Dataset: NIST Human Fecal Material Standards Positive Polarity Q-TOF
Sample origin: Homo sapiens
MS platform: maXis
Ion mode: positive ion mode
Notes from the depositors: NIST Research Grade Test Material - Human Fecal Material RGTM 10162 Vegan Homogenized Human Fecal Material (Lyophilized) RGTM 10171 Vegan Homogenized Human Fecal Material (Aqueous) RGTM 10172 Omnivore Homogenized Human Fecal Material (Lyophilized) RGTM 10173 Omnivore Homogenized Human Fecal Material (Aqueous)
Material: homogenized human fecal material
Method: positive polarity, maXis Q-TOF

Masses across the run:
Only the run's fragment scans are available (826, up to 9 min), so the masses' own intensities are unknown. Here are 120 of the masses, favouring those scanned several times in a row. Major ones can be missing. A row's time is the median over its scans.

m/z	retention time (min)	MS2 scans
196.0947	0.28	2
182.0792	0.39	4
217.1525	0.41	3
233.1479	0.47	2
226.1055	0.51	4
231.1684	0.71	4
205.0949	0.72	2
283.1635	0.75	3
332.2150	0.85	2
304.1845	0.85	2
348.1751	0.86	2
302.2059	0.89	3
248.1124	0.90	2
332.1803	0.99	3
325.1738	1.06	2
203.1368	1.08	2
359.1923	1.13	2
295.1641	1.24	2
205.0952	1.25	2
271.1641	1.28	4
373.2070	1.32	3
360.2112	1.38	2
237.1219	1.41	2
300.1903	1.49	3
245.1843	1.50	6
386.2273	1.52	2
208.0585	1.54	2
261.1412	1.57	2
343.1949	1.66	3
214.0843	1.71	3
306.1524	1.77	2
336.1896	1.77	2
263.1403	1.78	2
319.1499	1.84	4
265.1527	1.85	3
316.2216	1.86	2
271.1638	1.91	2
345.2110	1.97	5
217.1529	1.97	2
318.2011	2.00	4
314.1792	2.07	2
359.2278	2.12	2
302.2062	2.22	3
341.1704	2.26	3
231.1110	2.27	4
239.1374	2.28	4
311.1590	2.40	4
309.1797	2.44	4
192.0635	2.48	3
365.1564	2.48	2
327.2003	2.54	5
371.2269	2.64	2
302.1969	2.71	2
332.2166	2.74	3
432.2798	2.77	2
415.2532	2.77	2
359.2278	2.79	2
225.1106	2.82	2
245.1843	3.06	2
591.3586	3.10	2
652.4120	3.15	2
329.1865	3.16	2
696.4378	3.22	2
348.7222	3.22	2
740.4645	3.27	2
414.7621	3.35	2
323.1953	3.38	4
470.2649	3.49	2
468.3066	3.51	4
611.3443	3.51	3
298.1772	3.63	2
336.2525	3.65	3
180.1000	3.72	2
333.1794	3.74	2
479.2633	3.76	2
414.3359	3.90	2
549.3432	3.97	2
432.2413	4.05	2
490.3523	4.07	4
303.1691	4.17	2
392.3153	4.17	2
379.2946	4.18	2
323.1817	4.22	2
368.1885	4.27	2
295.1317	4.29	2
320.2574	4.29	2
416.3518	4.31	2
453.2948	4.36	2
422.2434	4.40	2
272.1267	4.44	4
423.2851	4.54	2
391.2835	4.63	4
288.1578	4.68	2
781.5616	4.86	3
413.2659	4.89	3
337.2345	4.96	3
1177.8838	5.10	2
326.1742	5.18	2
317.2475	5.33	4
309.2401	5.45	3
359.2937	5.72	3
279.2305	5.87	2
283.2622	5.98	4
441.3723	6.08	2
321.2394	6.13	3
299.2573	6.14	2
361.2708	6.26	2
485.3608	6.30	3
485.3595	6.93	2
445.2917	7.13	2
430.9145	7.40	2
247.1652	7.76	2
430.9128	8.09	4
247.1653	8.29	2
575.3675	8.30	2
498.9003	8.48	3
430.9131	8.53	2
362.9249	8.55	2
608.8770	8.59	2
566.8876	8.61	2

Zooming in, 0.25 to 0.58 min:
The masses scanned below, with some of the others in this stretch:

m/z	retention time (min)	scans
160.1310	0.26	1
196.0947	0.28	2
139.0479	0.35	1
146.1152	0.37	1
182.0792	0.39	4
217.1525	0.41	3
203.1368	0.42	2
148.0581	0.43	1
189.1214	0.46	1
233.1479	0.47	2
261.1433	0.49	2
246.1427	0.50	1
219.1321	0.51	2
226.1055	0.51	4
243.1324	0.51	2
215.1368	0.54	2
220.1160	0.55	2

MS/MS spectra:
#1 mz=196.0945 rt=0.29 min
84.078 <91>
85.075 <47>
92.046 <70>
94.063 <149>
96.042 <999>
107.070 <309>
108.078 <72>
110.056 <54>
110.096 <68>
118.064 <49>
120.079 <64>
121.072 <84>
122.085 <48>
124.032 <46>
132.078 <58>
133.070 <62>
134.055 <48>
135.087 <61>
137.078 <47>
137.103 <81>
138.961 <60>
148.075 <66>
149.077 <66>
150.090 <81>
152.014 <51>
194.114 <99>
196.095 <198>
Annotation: C10H14NO3+; most likely C10H13NO3 as [M+H]+. No structure assigned. This scan alone may not settle the call. Confidence 0.78.

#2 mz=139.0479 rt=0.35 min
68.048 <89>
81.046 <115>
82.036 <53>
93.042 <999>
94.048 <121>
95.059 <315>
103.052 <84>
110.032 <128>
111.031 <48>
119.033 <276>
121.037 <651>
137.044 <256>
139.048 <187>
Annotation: Mass differences fit H2O to 121.037, CO2 to 95.059, CH2O2 to 93.042. Fragments with one fitting formula: 110.032 C4H4N3O+.

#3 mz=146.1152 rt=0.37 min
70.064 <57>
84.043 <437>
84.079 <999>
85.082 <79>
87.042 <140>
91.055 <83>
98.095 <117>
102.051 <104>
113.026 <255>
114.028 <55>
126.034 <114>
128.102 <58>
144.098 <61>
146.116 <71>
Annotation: Tentative composition C7H16NO2+. Confidence 0.90.

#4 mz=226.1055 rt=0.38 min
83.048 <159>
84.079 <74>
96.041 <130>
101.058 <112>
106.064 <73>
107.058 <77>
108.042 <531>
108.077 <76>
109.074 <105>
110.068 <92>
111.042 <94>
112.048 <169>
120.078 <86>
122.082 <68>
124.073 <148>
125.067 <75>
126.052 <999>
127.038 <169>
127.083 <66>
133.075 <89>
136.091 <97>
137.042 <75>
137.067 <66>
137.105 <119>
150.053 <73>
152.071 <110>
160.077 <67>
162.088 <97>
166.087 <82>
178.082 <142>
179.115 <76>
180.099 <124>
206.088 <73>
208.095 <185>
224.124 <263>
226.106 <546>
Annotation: Tentative composition C11H16NO4+. Confidence 0.80.

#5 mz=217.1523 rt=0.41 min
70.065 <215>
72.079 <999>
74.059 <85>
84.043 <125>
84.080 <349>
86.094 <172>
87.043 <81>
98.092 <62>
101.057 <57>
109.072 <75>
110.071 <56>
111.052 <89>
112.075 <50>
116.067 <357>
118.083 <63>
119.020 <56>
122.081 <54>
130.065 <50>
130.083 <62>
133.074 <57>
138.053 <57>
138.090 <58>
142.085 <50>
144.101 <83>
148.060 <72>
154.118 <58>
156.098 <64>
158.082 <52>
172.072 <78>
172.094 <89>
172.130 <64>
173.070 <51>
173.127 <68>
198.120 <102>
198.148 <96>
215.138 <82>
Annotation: C10H21N2O3+; most likely C10H20N2O3 as [M+H]+. No structure assigned. Confidence 0.81.

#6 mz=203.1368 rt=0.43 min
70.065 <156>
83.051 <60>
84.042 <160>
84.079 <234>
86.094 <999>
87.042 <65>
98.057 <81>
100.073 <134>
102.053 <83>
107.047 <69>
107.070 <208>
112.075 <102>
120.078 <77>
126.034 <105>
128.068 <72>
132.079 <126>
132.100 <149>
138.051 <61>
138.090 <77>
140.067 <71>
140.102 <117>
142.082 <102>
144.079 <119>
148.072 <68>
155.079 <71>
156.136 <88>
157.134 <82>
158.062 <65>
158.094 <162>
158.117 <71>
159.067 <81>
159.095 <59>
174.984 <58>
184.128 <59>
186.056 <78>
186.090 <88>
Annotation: Tentative composition C9H19N2O3+.

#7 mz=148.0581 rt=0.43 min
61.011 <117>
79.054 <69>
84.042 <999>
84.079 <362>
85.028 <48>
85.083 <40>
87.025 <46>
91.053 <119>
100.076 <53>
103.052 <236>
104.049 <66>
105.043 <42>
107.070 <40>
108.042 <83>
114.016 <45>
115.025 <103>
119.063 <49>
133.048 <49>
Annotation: Mass differences fit CH2O2 + H2O to 84.042.

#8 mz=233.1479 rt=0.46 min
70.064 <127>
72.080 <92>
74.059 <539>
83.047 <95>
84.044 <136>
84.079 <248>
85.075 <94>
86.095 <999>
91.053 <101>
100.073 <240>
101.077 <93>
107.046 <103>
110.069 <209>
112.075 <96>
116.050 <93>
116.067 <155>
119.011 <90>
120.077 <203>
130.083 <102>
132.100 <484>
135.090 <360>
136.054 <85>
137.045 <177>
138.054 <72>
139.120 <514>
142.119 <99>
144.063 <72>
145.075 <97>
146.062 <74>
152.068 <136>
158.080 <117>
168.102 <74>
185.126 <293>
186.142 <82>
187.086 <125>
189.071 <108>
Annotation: Tentative composition C10H21N2O4+. Confidence 0.75. Likely class: Carboxylic acids and derivatives.

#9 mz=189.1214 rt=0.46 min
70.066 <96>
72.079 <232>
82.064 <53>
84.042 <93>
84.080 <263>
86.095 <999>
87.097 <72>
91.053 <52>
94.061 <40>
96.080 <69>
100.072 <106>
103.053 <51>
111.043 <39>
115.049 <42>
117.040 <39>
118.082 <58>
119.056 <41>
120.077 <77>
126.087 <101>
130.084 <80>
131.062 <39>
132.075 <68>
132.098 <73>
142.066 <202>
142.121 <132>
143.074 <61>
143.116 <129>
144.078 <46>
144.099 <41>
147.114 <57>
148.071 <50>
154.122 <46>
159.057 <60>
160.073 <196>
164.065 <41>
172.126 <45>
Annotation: C8H17N2O3+; most likely C8H16N2O3 as [M+H]+. No structure assigned. Confidence 0.77.

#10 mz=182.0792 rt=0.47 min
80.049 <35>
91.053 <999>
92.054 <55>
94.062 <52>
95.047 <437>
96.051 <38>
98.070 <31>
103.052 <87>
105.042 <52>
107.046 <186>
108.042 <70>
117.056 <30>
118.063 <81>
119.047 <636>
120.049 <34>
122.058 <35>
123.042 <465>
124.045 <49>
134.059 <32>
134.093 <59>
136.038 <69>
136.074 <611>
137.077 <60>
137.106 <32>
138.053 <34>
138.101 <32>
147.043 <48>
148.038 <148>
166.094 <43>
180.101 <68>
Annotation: [M+H]+ of C9H11NO3. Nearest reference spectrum Tyrosine, NC(Cc1ccc(O)cc1)C(=O)O; the fit is partial, so an isomer is as likely.

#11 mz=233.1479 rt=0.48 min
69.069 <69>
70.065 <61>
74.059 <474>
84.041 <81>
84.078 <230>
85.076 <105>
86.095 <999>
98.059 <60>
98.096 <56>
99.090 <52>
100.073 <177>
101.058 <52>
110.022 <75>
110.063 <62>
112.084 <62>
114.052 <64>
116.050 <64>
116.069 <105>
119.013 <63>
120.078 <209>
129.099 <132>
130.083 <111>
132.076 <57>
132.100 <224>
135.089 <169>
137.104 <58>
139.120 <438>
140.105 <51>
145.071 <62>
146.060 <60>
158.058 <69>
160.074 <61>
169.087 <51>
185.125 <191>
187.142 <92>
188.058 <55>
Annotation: C10H21N2O4+; most likely C10H20N2O4 as [M+H]+. No structure assigned. Confidence 0.97.

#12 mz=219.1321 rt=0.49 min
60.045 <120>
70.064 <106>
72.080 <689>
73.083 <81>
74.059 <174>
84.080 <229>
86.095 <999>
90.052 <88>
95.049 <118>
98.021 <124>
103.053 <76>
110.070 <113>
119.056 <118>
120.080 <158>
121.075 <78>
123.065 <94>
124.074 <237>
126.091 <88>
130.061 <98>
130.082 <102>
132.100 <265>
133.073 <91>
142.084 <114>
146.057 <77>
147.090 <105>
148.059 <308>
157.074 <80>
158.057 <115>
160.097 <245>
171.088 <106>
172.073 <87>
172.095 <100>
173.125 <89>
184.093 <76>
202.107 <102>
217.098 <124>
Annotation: C9H19N2O4+; most likely C9H18N2O4 as [M+H]+. No structure assigned. Confidence 0.96.
Chance of each structure for C9H18N2O4 [M+H]+: Serylleucine, CC(C)CC(NC(=O)C(N)CO)C(=O)O (6%); Ser-Ile, CCC(C)C(NC(=O)C(N)CO)C(=O)O (5%); Leu-Ser, CC(C)CC(N)C(=O)NC(CO)C(=O)O (3%); other (86%)

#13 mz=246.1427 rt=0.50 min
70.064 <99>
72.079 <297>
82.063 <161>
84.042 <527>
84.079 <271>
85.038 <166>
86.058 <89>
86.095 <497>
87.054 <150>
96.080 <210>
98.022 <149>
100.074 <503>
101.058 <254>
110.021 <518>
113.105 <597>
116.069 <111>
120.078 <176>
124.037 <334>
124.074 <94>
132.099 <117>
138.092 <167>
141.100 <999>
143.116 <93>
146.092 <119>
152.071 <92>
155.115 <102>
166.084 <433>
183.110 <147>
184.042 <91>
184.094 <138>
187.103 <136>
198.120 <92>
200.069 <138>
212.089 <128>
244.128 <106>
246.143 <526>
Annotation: [M+H]+ of C10H19N3O4; a weak lead is Asn-Leu, CC(C)CC(NC(=O)C(N)CC(N)=O)C(=O)O or something close to it. Confidence 0.55.

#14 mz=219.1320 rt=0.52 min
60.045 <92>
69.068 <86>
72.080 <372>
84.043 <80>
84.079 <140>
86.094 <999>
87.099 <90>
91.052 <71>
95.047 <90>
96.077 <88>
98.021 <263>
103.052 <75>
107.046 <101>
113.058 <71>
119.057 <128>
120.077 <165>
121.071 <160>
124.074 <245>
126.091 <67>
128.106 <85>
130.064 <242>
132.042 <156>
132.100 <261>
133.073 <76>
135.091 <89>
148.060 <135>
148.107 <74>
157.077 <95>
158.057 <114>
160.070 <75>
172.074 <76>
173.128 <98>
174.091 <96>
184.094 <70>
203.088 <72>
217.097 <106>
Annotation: Tentative composition C9H19N2O4+. Confidence 0.69.

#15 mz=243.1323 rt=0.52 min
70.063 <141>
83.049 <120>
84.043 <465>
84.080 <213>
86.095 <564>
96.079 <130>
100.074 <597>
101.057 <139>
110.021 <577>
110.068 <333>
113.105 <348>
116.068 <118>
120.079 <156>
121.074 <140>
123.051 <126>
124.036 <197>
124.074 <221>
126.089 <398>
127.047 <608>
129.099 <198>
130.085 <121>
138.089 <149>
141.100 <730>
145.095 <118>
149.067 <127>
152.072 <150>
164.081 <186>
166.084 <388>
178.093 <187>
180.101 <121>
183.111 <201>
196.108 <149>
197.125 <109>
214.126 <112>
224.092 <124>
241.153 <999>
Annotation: Ion formula C11H19N2O4+; adduct and structure open. This scan alone may not settle the call. Confidence 0.97.

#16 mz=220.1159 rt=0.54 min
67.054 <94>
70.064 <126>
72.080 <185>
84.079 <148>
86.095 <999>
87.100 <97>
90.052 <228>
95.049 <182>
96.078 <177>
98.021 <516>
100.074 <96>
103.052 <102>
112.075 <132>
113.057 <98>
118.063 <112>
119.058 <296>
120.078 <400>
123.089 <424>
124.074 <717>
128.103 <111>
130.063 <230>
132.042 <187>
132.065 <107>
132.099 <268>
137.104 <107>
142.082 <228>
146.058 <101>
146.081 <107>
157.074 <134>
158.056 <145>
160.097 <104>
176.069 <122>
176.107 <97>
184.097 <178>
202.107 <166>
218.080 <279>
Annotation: Likely pantothenic acid, CC(C)(CO)C(O)C(=O)NCCC(=O)O or a close isomer (C9H17NO5, [M+H]+). Confidence 0.90.
Chance of each structure for C9H17NO5 [M+H]+: pantothenic acid, CC(C)(CO)C(O)C(=O)NCCC(=O)O (11%); other (89%)

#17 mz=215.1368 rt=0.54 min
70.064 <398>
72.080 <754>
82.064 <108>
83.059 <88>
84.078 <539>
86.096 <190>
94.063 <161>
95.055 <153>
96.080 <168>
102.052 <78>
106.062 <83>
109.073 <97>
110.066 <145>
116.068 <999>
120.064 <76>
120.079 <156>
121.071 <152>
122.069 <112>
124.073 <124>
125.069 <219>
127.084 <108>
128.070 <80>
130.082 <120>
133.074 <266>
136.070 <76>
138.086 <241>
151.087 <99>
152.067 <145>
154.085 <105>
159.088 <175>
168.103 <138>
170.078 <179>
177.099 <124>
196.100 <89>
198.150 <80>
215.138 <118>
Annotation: C10H19N2O3+; most likely C10H18N2O3 as [M+H]+. No structure assigned. This scan alone may not settle the call. Confidence 0.90.

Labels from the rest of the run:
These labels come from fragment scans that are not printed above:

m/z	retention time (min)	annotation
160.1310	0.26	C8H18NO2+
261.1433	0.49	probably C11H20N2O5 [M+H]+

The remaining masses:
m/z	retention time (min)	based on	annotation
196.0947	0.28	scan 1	probably C10H13NO3 [M+H]+
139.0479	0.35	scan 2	no label
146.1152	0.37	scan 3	tentatively C7H16NO2+
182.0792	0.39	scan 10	tentatively Tyrosine or an isomer, C9H11NO3 [M+H]+
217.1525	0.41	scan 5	probably C10H20N2O3 [M+H]+
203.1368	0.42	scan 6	tentatively C9H19N2O3+
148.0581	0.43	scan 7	no label
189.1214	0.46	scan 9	probably C8H16N2O3 [M+H]+
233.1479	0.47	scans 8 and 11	probably C10H20N2O4 [M+H]+
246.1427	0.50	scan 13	tentatively Asn-Leu or an isomer, C10H19N3O4 [M+H]+
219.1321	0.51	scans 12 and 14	probably C9H18N2O4 [M+H]+
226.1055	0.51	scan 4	tentatively C11H16NO4+
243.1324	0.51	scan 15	probably C11H19N2O4+
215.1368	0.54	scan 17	probably C10H18N2O3 [M+H]+
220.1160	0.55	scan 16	likely pantothenic acid or an isomer, C9H17NO5 [M+H]+